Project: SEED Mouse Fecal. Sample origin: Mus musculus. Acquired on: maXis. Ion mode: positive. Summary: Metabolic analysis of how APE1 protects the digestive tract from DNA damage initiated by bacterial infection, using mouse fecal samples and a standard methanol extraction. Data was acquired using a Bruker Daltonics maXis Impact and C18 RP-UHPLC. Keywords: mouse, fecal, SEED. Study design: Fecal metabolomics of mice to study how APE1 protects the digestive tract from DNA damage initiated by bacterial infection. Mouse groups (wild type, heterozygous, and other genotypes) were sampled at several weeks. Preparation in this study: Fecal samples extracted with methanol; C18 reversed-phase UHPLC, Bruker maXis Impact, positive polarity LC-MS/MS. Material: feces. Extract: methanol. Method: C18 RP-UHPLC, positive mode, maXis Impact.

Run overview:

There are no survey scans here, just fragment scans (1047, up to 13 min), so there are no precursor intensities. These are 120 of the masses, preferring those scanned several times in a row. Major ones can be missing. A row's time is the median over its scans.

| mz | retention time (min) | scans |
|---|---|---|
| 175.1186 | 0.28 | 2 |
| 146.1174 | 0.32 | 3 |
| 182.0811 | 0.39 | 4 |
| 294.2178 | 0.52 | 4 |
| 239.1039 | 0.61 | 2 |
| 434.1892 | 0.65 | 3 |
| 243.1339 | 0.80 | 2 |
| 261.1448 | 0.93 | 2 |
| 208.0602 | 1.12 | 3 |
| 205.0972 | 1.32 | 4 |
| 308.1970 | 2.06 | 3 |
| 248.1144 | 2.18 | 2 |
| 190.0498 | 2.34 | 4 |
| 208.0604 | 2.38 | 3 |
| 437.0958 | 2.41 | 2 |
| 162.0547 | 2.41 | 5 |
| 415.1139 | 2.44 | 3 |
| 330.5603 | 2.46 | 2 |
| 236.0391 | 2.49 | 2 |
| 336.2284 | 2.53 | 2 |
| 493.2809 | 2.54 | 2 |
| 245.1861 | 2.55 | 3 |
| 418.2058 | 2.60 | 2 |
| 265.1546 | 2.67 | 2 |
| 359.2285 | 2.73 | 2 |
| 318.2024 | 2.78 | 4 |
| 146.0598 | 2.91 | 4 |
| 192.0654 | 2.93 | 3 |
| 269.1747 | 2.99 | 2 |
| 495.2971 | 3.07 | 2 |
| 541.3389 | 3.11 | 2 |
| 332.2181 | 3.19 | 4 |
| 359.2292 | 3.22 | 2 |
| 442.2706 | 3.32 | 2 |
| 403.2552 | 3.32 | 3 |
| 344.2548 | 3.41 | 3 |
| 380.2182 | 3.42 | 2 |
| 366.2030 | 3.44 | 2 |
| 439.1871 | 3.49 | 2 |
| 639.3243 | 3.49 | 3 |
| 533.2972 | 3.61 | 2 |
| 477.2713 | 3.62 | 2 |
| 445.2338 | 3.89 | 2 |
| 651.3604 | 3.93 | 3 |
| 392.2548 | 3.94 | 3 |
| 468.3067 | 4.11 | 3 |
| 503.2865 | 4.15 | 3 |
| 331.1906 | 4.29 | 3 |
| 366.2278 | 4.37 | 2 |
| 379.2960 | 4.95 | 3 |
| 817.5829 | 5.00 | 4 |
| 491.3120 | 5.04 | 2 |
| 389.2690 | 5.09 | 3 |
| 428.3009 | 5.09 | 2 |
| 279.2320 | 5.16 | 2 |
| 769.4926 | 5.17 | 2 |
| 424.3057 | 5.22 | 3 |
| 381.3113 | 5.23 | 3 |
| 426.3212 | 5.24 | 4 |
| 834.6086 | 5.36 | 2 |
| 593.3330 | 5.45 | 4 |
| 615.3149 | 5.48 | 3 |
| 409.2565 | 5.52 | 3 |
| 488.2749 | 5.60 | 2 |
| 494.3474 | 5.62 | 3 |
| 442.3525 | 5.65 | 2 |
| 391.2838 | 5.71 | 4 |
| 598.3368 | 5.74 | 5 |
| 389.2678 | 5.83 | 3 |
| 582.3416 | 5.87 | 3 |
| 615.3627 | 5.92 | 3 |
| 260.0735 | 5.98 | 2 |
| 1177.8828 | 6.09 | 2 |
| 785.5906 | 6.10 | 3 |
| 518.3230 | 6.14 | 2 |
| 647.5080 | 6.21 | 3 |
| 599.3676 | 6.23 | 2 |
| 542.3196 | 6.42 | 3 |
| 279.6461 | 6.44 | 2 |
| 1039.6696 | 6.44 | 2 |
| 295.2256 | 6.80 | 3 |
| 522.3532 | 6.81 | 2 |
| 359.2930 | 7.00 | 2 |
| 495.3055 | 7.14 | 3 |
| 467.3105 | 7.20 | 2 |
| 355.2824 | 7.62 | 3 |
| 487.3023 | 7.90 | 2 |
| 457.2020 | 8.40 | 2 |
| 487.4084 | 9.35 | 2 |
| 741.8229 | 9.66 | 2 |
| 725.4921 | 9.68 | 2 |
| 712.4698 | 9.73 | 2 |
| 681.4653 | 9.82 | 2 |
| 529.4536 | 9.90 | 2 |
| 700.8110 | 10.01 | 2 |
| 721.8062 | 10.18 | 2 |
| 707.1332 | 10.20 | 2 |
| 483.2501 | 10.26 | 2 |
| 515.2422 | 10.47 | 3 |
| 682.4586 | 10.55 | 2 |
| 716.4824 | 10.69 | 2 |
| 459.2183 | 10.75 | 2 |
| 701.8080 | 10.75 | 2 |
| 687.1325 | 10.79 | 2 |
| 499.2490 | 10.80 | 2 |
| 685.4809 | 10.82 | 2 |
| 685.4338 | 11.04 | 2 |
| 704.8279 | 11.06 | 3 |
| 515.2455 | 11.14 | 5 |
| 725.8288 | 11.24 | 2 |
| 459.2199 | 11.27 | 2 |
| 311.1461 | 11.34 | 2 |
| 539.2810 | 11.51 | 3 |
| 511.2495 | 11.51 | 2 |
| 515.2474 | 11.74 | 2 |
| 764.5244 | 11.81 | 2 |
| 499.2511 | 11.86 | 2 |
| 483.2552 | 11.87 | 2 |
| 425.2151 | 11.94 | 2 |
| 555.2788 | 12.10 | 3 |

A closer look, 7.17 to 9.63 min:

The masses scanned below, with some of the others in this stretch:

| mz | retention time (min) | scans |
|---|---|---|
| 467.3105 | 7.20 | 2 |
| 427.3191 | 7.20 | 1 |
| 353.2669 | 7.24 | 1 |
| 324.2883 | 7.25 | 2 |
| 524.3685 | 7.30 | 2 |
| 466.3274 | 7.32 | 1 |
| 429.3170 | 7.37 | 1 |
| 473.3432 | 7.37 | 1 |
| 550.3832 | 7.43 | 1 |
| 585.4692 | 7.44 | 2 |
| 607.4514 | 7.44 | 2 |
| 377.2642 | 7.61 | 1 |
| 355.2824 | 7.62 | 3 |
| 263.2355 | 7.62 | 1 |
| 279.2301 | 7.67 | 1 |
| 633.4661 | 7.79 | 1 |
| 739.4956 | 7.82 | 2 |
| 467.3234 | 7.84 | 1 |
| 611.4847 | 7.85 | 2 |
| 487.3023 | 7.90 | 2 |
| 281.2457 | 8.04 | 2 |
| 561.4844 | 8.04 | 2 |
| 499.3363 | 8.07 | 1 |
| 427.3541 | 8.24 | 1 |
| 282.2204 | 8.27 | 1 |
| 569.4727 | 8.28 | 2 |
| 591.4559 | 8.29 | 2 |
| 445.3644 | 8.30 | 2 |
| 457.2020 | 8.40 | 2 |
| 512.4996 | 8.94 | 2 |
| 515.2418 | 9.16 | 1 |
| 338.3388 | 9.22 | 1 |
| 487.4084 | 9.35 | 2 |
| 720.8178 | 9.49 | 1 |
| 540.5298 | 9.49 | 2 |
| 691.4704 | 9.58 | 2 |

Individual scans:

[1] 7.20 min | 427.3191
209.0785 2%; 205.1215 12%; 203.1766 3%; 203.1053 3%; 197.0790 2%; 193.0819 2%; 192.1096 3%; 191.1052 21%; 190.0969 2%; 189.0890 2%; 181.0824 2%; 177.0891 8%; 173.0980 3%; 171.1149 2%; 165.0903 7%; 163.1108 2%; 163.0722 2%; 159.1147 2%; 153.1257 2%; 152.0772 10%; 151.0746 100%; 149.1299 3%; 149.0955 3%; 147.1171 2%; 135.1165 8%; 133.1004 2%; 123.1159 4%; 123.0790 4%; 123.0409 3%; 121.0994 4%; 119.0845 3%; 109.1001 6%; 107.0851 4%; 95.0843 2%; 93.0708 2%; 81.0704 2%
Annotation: Assigned ions: 205.1215 C13H17O2+, 191.1052 C12H15O2+, 177.0891 C11H13O2+, 151.0746 C9H11O2+. Best ion formula, uncertain: C28H43O3+. Confidence 0.82.
Possible structures for C28H42O3 [M+H]+ (probability): 13'-Hydroxy-gamma-tocotrienol, CC(=CCCC(C)=CCCC(C)=CCCC1(C)CCc2cc(O)c(C)c(C)c2O1)CO, p=29% | other, p=71%

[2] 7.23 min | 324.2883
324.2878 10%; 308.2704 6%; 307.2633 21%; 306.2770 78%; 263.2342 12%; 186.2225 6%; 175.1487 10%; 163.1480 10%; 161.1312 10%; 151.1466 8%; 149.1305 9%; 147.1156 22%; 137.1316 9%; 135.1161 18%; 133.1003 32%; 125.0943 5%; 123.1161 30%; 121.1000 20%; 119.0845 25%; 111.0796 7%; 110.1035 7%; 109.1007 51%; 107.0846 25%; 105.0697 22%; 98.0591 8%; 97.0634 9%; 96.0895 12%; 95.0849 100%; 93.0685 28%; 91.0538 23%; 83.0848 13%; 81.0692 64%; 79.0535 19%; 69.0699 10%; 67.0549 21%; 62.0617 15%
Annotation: Fragments: 306.2770 C20H36NO+, 133.1003 C10H13+, 123.1161 C9H15+, 109.1007 C8H13+, 95.0849 C7H11+, 81.0692 C6H9+. Composition C20H38NO2+; not identified further. Confidence 1.00.

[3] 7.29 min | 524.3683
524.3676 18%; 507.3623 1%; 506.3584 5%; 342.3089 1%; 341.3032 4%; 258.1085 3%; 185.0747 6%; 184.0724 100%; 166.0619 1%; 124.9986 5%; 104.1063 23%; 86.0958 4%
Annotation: Fragment formulas: 184.0724 C5H15NO4P+, 104.1063 C5H14NO+. Fragments are those of a lysophosphatidylcholine. Mass fits LPC 18:0, C26H54NO7P, as [M+H]+.

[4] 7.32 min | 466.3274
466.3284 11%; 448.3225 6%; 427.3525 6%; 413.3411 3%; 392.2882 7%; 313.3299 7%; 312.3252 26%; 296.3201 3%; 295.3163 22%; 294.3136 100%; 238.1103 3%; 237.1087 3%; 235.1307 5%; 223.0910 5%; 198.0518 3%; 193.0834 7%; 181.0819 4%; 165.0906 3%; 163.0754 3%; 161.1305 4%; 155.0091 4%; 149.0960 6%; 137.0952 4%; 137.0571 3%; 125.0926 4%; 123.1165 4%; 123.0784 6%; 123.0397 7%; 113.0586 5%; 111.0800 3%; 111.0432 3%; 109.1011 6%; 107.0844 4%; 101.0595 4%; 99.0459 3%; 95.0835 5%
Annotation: Peaks explained: 392.2882 C20H43NO4P+, 312.3252 C20H42NO+, 294.3136 C20H40N+. Likely formula C23H48NO6P ([M+H]+, ion C23H49NO6P+). Confidence 0.91. Class: Glycerophospholipids.
Possible structures for C23H48NO6P [M+H]+ (probability): CCCCCCCCC=CCCCCCCCCNCCOP(=O)(O)OCC(O)CO (in silico), p=9% | other, p=91%

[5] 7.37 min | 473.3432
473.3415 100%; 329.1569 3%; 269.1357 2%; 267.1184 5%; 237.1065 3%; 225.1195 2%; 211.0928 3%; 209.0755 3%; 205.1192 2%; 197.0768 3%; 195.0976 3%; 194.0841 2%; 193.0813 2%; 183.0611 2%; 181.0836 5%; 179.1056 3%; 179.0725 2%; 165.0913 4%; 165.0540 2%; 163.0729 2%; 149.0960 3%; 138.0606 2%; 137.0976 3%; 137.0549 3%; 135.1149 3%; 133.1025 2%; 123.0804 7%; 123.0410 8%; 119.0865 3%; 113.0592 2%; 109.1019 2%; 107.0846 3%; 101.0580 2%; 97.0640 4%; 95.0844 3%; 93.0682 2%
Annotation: Best ion formula, uncertain: C24H50NaO7+. Another ion of the same compound would help confirm this. Confidence 0.53.

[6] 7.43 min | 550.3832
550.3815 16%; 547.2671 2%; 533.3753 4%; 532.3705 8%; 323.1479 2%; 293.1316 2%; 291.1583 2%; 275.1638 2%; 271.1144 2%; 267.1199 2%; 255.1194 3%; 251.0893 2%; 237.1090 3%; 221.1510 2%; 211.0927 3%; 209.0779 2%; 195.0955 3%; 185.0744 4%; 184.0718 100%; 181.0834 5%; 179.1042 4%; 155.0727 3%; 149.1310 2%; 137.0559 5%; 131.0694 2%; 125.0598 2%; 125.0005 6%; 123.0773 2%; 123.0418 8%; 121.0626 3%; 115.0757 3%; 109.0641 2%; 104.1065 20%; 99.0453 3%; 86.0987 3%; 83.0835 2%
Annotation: Fragments: 532.3705 C28H55NO6P+, 184.0718 C5H15NO4P+, 104.1065 C5H14NO+. Level 3: LPC 20:1 | C28H56NO7P | [M+H]+. The chain is known only by its carbons and double bonds.

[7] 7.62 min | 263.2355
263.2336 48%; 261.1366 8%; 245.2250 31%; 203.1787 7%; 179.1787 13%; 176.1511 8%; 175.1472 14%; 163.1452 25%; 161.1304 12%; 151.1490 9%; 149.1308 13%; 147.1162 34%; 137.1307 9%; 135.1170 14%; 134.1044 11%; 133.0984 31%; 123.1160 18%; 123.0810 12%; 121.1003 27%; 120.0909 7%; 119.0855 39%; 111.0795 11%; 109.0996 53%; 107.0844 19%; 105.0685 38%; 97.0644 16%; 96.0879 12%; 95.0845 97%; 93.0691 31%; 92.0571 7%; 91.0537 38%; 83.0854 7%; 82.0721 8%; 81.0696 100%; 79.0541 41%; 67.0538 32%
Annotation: Assigned product ions: 109.0996 C8H13+, 95.0845 C7H11+, 81.0696 C6H9+, 79.0541 C6H7+. Composition C18H31O+; not identified further. Confidence 0.99.

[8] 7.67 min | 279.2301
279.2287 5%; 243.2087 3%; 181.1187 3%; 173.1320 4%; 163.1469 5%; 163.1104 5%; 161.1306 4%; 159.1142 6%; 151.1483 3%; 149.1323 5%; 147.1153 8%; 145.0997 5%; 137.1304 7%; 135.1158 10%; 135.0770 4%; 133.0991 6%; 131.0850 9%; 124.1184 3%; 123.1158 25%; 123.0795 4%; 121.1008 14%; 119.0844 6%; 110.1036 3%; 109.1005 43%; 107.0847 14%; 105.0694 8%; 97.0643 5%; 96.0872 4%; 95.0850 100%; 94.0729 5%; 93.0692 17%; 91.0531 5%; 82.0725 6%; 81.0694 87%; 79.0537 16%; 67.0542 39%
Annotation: Fragments: 109.1005 C8H13+, 95.0850 C7H11+, 81.0694 C6H9+. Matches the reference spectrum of FA 18:3: C18H30O2, ion [M+H]+.

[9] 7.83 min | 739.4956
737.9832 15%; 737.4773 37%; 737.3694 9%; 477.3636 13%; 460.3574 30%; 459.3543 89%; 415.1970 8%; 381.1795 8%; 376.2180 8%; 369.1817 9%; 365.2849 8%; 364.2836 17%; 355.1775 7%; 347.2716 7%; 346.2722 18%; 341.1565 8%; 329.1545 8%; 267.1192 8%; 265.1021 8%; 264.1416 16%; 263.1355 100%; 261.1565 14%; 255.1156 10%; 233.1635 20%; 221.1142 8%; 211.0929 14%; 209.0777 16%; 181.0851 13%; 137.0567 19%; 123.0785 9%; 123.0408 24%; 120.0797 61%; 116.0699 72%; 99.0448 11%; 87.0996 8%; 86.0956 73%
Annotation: Likely formula C42H66N4O7 ([M+H]+, ion C42H67N4O7+). Confidence 0.93.

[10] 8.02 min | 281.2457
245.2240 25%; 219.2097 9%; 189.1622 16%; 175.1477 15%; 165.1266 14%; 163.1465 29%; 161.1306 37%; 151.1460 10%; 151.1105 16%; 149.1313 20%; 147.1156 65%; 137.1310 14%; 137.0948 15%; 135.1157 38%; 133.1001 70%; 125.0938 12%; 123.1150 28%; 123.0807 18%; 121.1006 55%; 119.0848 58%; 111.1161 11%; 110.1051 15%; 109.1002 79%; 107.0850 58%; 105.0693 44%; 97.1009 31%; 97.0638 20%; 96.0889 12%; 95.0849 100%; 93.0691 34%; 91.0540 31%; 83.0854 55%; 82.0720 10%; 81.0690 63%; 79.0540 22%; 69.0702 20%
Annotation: Peaks explained: 109.1002 C8H13+, 95.0849 C7H11+. Composition C18H33O2+; not identified further. Confidence 1.00.

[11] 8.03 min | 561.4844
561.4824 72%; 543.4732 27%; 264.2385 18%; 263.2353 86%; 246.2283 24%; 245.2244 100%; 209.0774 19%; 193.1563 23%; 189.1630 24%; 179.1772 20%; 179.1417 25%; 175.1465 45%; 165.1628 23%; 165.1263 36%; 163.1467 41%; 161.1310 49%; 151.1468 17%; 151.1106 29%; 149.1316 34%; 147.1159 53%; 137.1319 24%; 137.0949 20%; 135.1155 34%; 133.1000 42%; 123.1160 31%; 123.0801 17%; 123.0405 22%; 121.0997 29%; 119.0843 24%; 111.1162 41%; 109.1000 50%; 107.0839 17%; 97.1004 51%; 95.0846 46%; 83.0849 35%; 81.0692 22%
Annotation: Fragment formulas: 263.2353 C18H31O+, 245.2244 C18H29+, 147.1159 C11H15+. Composition C36H65O4+; not identified further. Confidence 1.00.

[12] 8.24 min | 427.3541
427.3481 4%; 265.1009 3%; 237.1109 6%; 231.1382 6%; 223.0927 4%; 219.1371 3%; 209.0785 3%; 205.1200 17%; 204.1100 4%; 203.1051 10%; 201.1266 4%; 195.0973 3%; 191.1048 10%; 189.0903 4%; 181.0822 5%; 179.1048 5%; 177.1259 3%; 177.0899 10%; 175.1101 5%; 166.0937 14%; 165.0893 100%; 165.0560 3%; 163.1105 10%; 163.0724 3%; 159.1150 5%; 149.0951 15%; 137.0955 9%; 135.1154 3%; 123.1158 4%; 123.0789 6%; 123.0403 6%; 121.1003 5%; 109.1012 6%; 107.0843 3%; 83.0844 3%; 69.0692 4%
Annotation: Assigned product ions: 205.1200 C13H17O2+, 165.0893 C10H13O2+, 149.0951 C10H13O+. Composition C29H47O2+; not identified further. Confidence 0.94.
Possible structures for C29H46O2 [M+H]+ (probability): CC(C)=CCCC(C)=CCCC(C)CCCC1(C)CCc2c(C)c(O)c(C)c(C)c2O1, p=48% | other, p=52%

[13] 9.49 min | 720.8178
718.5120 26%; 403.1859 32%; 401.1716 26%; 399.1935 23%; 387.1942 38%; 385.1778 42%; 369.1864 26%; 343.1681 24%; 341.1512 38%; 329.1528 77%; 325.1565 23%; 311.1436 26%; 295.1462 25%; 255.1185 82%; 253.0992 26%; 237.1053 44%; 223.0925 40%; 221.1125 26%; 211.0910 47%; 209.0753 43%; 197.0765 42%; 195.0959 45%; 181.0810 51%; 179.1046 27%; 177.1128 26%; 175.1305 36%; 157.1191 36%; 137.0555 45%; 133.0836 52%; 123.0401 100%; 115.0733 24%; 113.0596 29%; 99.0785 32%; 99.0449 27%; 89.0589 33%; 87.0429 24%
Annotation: By mass alone: 99.0449 C5H7O2+, 89.0589 C4H9O2+, 87.0429 C4H7O2+.

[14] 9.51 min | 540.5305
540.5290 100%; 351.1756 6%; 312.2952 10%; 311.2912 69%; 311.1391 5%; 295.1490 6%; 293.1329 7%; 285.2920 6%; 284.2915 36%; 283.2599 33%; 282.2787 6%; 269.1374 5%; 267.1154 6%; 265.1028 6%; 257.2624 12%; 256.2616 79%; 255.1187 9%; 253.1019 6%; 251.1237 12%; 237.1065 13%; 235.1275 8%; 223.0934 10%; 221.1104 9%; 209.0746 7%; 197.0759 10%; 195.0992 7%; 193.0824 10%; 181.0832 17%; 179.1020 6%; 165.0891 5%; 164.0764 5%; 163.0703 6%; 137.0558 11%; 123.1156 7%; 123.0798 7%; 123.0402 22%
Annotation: Best ion formula, uncertain: C34H70NO3+. A better scan would help confirm this. Confidence 0.80.

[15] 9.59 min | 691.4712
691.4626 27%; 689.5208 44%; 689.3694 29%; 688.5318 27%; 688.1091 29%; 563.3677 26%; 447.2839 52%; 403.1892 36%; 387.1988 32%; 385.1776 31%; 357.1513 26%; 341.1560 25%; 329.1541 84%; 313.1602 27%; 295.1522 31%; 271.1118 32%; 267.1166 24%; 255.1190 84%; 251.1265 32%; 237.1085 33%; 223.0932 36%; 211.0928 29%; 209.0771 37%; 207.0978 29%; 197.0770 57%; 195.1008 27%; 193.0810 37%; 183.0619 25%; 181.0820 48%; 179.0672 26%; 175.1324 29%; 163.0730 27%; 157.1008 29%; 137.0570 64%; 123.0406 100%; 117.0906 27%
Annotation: By mass alone: 157.1008 C12H13+.

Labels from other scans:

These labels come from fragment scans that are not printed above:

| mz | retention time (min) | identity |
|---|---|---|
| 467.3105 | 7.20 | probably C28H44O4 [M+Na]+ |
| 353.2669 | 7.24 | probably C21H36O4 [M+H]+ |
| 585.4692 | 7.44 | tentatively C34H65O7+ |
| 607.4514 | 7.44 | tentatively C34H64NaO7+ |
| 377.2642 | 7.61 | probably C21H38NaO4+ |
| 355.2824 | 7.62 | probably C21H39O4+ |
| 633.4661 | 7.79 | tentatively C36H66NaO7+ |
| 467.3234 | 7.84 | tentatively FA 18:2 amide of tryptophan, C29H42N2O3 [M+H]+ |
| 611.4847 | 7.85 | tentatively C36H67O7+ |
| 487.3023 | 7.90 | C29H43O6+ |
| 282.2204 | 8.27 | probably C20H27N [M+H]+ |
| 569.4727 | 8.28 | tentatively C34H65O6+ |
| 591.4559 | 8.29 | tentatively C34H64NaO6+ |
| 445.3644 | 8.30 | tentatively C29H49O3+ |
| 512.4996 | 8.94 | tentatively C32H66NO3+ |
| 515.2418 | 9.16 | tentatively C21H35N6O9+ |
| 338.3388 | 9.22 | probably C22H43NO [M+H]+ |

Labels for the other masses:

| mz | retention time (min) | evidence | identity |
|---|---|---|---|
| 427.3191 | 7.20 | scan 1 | tentatively C28H43O3+ |
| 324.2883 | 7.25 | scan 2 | C20H38NO2+ |
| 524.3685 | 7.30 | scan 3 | LPC 18:0, C26H54NO7P [M+H]+ |
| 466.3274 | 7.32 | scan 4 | probably C23H48NO6P [M+H]+ |
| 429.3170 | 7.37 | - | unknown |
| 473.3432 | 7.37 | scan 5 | tentatively C24H50NaO7+ |
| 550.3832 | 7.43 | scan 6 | LPC 20:1, C28H56NO7P [M+H]+ |
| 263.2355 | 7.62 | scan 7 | C18H31O+ |
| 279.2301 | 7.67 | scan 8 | putatively FA 18:3, C18H30O2 [M+H]+ |
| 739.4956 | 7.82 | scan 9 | probably C42H66N4O7 [M+H]+ |
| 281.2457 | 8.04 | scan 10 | C18H33O2+ |
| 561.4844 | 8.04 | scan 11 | C36H65O4+ |
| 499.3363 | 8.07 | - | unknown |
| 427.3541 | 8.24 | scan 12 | C29H47O2+ |
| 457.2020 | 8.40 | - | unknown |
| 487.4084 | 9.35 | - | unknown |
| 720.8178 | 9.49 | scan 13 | unknown |
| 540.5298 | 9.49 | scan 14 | tentatively C34H70NO3+ |
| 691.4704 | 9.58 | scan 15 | unknown |